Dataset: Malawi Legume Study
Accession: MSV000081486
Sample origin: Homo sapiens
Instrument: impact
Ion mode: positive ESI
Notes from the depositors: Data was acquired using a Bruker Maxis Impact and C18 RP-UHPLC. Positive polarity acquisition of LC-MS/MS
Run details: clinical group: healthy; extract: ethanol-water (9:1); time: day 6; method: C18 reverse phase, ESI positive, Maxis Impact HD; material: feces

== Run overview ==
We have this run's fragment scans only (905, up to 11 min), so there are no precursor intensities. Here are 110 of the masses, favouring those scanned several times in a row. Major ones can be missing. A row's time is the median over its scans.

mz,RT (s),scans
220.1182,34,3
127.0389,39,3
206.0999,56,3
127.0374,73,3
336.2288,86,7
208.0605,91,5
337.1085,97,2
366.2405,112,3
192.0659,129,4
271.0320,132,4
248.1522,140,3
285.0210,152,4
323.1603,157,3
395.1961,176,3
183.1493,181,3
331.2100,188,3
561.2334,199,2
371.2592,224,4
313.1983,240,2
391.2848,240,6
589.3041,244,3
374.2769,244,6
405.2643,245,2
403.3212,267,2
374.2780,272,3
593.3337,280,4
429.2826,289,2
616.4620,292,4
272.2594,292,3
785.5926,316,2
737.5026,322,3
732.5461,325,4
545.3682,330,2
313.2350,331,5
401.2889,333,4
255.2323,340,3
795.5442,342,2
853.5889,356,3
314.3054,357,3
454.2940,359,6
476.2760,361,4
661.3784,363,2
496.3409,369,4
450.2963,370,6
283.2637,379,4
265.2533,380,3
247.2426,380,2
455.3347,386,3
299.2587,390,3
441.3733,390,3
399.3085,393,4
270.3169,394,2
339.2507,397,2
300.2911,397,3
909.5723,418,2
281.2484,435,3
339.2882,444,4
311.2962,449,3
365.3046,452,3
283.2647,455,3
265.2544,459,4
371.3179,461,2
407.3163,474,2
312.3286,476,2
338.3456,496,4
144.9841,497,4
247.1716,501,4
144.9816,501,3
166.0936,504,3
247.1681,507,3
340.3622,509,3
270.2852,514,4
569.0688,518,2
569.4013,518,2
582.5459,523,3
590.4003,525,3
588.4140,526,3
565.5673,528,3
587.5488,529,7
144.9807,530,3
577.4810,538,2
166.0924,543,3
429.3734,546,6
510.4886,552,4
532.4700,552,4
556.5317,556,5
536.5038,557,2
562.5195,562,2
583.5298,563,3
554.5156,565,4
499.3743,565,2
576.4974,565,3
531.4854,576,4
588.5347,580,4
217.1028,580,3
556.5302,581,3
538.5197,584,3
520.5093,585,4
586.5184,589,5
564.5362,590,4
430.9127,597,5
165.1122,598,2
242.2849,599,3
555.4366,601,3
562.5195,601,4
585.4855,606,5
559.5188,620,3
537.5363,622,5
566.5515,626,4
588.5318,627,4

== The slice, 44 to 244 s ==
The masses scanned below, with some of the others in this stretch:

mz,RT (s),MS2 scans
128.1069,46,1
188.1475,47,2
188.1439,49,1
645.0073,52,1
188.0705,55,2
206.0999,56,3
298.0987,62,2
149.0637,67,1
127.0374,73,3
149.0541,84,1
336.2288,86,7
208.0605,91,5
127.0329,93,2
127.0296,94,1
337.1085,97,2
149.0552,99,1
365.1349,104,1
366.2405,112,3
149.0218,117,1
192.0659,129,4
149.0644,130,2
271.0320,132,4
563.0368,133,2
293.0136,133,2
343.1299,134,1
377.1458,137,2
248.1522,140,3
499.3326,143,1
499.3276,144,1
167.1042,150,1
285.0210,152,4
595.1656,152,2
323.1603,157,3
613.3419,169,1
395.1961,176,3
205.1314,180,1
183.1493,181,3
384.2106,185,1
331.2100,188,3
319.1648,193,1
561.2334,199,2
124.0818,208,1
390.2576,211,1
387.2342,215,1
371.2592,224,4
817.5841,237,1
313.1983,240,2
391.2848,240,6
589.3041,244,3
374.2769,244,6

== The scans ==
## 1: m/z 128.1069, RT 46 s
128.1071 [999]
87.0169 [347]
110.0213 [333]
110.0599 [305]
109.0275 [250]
Composition C7H14NO+; not identified further.

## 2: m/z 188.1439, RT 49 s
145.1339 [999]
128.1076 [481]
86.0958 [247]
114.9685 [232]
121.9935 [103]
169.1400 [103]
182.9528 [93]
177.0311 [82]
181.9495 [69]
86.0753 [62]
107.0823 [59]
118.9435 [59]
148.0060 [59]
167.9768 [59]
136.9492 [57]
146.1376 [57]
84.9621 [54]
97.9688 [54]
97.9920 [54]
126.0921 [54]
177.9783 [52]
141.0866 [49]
No formula scored well. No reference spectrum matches.

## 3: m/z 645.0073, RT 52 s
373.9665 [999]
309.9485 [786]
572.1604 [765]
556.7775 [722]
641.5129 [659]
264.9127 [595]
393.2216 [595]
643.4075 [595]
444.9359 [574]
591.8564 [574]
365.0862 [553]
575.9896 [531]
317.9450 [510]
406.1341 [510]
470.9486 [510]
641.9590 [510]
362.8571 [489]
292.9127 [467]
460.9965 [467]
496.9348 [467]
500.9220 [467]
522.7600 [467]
Reads as inorganic or metal-containing ion. Confidence 0.65.

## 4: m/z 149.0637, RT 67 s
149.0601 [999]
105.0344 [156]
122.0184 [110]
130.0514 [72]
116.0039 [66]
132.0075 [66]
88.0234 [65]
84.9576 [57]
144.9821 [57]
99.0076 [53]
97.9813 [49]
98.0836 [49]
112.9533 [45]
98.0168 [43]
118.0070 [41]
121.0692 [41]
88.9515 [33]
Precursor loses CO to 121.0692. No formula scored well. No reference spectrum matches.

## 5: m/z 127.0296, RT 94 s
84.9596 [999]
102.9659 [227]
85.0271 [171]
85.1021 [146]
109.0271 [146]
Reads as inorganic or metal-containing ion. Confidence 0.80.

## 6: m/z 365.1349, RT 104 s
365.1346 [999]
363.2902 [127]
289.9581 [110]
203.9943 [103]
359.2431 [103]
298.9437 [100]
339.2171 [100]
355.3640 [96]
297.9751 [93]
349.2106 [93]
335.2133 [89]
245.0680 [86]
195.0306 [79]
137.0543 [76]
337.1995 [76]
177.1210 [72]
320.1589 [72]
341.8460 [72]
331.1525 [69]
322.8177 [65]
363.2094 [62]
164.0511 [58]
Best ion formula, uncertain: C20H22NaO5+. This ion alone may not settle the call.

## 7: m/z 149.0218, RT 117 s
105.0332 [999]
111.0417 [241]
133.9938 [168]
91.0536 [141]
Best ion formula, uncertain: C6H6NaO3+. This ion alone may not settle the call.

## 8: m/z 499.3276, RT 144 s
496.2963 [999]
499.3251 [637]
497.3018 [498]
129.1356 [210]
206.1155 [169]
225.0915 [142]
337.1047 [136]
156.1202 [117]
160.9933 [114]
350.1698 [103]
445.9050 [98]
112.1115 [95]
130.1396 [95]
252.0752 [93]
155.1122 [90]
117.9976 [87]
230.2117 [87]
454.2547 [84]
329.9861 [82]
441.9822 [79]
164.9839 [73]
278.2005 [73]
Best ion formula, uncertain: C28H43N4O4+. A better scan would help confirm this. Much of the strong signal is not assigned to this ion.

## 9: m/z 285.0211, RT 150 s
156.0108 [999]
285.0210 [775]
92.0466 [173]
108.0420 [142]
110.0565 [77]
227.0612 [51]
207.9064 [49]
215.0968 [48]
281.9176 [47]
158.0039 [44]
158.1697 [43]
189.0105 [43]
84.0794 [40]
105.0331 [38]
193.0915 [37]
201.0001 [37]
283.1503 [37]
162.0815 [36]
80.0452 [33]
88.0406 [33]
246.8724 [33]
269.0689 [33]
[M+H]+ of C10H9ClN4O2S; best candidate, uncertain: Sulfachloropyridazine, Nc1ccc(S(=O)(=O)Nc2ccc(Cl)nn2)cc1. Confidence 0.54. Class: Benzene and substituted derivatives. A better scan would help confirm this.
Possible structures for C10H9ClN4O2S [M+H]+ (probability):
Sulfachloropyridazine, Nc1ccc(S(=O)(=O)Nc2ccc(Cl)nn2)cc1: 0.54
Sulfaclozine, Nc1ccc(S(=O)(=O)Nc2cncc(Cl)n2)cc1: 0.28
sulfachlorpyrazine, Nc1ccc(S(=O)(=O)Nc2cnc(Cl)cn2)cc1: 0.03
something else: 0.15
Peak assignments:
m/z 108.0420 C4H4N4+•
m/z 156.0108 C6H6NO2S+
m/z 189.0105 C9H5N2OS+ loss of CH5ClN2O
m/z 285.0210 C10H10ClN4O2S+ (precursor)

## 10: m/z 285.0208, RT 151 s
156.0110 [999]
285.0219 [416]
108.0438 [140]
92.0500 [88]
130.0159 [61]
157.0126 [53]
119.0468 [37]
Likely Sulfachloropyridazine, Nc1ccc(S(=O)(=O)Nc2ccc(Cl)nn2)cc1 (C10H9ClN4O2S, [M+H]+). Confidence 0.90. Class: Benzene and substituted derivatives.
Possible structures for C10H9ClN4O2S [M+H]+ (probability):
Sulfachloropyridazine, Nc1ccc(S(=O)(=O)Nc2ccc(Cl)nn2)cc1: 0.90
Sulfaclozine, Nc1ccc(S(=O)(=O)Nc2cncc(Cl)n2)cc1: 0.04
something else: 0.06
Peak assignments:
m/z 92.0500 C6H6N+
m/z 108.0438 C6H6NO+
m/z 130.0159 C4H5ClN3+
m/z 156.0110 C6H6NO2S+
m/z 285.0219 C10H10ClN4O2S+ (precursor)

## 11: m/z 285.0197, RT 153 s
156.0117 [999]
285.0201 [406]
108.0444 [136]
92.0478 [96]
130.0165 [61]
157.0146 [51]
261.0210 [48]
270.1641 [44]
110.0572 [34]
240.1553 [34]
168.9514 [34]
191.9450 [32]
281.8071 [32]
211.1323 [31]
[M+H]+ of C10H9ClN4O2S; best candidate, uncertain: Sulfaclozine, Nc1ccc(S(=O)(=O)Nc2cncc(Cl)n2)cc1. Confidence 0.54. Class: Benzene and substituted derivatives. A better scan would help confirm this.
Possible structures for C10H9ClN4O2S [M+H]+ (probability):
Sulfaclozine, Nc1ccc(S(=O)(=O)Nc2cncc(Cl)n2)cc1: 0.54
Sulfachloropyridazine, Nc1ccc(S(=O)(=O)Nc2ccc(Cl)nn2)cc1: 0.33
sulfachlorpyrazine, Nc1ccc(S(=O)(=O)Nc2cnc(Cl)cn2)cc1: 0.03
something else: 0.10
Peak assignments:
m/z 108.0444 C6H6NO+
m/z 130.0165 C4H5ClN3+
m/z 156.0117 C6H6NO2S+
m/z 285.0201 C10H10ClN4O2S+ (precursor)

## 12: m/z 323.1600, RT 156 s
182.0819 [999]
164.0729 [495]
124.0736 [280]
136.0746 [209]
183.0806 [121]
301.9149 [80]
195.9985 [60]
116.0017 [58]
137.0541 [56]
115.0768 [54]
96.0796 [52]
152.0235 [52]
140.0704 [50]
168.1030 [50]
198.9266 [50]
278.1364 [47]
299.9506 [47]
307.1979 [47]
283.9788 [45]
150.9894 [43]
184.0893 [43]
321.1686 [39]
Best ion formula, uncertain: C16H23N2O5+. A better scan would help confirm this. Confidence 0.77.
Peak assignments:
m/z 136.0746 C8H10NO+
m/z 140.0704 C7H10NO2+
m/z 182.0819 C9H12NO3+
m/z 183.0806 C13H11O+

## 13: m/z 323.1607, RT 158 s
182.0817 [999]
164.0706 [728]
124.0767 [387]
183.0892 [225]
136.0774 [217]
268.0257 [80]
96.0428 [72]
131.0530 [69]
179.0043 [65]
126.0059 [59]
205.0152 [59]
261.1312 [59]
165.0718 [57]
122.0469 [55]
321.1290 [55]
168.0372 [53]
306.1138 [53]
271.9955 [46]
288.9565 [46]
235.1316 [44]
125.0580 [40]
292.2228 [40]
Best ion formula, uncertain: C16H23N2O5+. A better scan would help confirm this. Confidence 0.77.
Peak assignments:
m/z 164.0706 C9H10NO2+
m/z 182.0817 C9H12NO3+
m/z 183.0892 C9H13NO3+•
m/z 235.1316 C14H19O3+ loss of C2H4N2O2

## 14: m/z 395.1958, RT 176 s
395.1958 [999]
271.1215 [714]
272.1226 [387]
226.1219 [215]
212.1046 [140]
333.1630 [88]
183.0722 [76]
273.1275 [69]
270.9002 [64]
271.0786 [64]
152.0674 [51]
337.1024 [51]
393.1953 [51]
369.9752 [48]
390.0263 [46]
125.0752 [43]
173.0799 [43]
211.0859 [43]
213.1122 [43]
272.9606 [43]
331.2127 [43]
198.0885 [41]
C23H27N2O4+; most likely C23H26N2O4 as [M+H]+. No structure assigned. A better scan would help confirm this. Confidence 0.72.
Peak assignments:
m/z 173.0799 C8H13O4+
m/z 211.0859 C13H11N2O+
m/z 212.1046 C11H16O4+•
m/z 213.1122 C11H17O4+
m/z 226.1219 C15H16NO+
m/z 271.1215 C16H17NO3+•
m/z 395.1958 C23H27N2O4+ (precursor)

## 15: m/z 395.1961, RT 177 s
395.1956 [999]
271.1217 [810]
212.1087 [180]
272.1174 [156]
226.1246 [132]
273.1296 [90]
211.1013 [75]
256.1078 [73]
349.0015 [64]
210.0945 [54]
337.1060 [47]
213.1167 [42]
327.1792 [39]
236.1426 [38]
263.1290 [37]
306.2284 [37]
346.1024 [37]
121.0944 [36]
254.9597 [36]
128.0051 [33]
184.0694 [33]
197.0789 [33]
Best ion formula, uncertain: C23H27N2O4+. A better scan would help confirm this.

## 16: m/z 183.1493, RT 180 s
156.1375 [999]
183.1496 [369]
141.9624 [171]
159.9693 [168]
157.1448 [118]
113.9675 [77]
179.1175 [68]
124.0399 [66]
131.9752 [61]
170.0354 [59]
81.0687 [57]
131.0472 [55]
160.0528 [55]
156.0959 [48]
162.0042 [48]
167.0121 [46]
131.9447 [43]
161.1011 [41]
C10H19N2O+; most likely C10H18N2O as [M+H]+. No structure assigned. A better scan would help confirm this. Confidence 0.86.
Peak assignments:
m/z 156.1375 C9H18NO+ loss of HCN
m/z 183.1496 C10H19N2O+ (precursor)

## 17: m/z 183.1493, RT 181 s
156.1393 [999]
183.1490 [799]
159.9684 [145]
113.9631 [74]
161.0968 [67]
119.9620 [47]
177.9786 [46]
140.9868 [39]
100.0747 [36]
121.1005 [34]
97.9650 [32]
C10H19N2O+; most likely C10H18N2O as [M+H]+. No structure assigned.

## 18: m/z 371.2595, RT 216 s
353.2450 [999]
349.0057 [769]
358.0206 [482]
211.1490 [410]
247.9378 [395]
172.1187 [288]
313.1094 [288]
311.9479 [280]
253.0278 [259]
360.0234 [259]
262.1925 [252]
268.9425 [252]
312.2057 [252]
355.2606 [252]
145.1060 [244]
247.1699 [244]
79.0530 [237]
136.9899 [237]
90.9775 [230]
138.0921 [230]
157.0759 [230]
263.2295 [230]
Low-mass fragments fit 172.1187 C6H14N5O+, 157.0759 C10H9N2+, 138.0921 C8H12NO+. No formula scored well. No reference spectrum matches.

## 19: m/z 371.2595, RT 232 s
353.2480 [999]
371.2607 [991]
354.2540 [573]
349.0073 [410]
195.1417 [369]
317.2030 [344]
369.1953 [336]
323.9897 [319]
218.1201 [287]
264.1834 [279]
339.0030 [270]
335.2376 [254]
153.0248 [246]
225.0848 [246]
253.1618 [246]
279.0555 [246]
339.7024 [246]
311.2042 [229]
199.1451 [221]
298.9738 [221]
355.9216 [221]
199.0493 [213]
Precursor loses H2O to 353.2480, 2 H2O to 335.2376. No formula scored well. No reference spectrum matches.

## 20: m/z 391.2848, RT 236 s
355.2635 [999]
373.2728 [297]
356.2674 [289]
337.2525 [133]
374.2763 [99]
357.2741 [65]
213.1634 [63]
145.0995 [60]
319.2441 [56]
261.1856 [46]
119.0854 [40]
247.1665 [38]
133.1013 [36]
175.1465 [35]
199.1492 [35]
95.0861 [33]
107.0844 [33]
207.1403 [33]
[M+H-H2O]+ of C24H40O5; probably cholic acid, CC(CCC(=O)O)C1CCC2C3C(O)CC4CC(O)CCC4(C)C3CC(O)C12C or a near isomer. Confidence 0.76. Class: Steroids and steroid derivatives.
Possible structures (probability):
cholic acid, CC(CCC(=O)O)C1CCC2C3C(O)CC4CC(O)CCC4(C)C3CC(O)C12C as [M+H-H2O]+: 0.36
CC(CCC(=O)O)C1CCC2C3CCC4CC(O)CCC4(C)C34OC4CC12C as [M+H]+: 0.04
3beta-Hydroxy-11-oxo-5beta-cholan-24-oic Acid, CC(CCC(=O)O)C1CCC2C3CCC4CC(O)CCC4(C)C3C(=O)CC12C as [M+H]+: 0.04
CC(CCC(=O)O)C1CCC2C3C(O)CC4CC(O)CCC4(C)C3C(O)CC12C as [M+H-H2O]+: 0.04
3alpha,12alpha,15alpha-Trihydroxy-5beta-cholan-24-oic Acid, CC(CCC(=O)O)C1CC(O)C2C3CCC4CC(O)CCC4(C)C3CC(O)C12C as [M+H-H2O]+: 0.04
something else: 0.48
Peak assignments:
m/z 213.1634 C16H21+
m/z 261.1856 C17H25O2+
m/z 337.2525 C24H33O+ loss of 3 H2O
m/z 355.2635 C24H35O2+ loss of 2 H2O
m/z 373.2728 C24H37O3+ loss of H2O

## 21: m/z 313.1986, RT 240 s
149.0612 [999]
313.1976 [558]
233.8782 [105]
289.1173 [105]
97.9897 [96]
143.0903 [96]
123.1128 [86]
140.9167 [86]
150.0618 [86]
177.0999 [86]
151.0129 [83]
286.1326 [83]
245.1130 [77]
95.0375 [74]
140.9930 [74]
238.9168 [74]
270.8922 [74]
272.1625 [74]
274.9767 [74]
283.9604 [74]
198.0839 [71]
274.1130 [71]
No formula scored well. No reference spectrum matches.

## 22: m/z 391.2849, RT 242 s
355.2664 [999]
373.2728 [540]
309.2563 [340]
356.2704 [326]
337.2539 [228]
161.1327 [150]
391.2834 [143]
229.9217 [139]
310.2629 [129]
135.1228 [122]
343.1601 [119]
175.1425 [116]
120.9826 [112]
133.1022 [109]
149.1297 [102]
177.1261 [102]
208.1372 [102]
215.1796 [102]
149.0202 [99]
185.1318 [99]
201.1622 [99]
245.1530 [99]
Composition C24H39O4+; not identified further.

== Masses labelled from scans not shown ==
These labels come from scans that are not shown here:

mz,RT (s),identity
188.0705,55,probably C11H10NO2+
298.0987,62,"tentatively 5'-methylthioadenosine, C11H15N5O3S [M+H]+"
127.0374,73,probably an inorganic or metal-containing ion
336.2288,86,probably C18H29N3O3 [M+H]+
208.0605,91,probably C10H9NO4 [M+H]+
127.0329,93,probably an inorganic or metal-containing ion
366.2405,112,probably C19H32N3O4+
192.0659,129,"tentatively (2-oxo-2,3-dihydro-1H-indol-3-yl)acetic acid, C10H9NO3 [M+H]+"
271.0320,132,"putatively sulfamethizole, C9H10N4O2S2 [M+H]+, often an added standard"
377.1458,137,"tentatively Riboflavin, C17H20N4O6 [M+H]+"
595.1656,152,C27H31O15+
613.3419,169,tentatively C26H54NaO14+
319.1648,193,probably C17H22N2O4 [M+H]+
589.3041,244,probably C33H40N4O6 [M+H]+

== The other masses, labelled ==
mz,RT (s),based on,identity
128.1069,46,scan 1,probably C7H14NO+
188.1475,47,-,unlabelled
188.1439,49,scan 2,unlabelled
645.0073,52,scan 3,probably an inorganic or metal-containing ion
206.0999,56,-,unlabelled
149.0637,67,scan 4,unlabelled
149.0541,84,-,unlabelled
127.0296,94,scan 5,probably an inorganic or metal-containing ion
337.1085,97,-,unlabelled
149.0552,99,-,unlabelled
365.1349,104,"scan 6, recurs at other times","tentatively C20H22NaO5+ (perhaps background, or a peak's tail)"
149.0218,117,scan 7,tentatively C6H6NaO3+
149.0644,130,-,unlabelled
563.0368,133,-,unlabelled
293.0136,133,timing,"probably [M+Na]+ of the molecule that gives 271.0320 (putatively sulfamethizole), often an added standard"
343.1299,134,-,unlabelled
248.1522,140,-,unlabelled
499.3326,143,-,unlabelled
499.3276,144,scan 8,tentatively C28H43N4O4+ (the spectrum may be mixed)
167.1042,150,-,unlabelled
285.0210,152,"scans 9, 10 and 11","likely Sulfachloropyridazine, C10H9ClN4O2S [M+H]+, often an added standard"
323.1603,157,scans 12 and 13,tentatively C16H23N2O5+
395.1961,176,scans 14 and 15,probably C23H26N2O4 [M+H]+
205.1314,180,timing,probably [M+Na]+ of the molecule that gives 183.1493 (C10H18N2O)
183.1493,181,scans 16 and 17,probably C10H18N2O [M+H]+
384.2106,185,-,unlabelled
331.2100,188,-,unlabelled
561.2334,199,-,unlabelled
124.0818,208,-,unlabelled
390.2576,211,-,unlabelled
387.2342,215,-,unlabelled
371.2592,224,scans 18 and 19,unlabelled
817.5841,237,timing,probably [2M+H]+ of the molecule that gives 391.2848 (likely cholic acid or an isomer)
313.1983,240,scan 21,unlabelled
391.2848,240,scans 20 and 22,"likely cholic acid or an isomer, C24H40O5 [M+H-H2O]+"
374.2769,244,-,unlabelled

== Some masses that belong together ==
- At 132 s, 2 masses probably come from one molecule, putatively sulfamethizole (C9H10N4O2S2), often an added standard: 271.0320 [M+H]+ and 293.0136 [M+Na]+.
- At 181 s, 2 masses probably come from one molecule, C10H18N2O: 183.1493 [M+H]+ and 205.1314 [M+Na]+.
- At 240 s, 2 masses probably come from one molecule, likely cholic acid or an isomer (C24H40O5): 391.2848 [M+H-H2O]+ and 817.5841 [2M+H]+.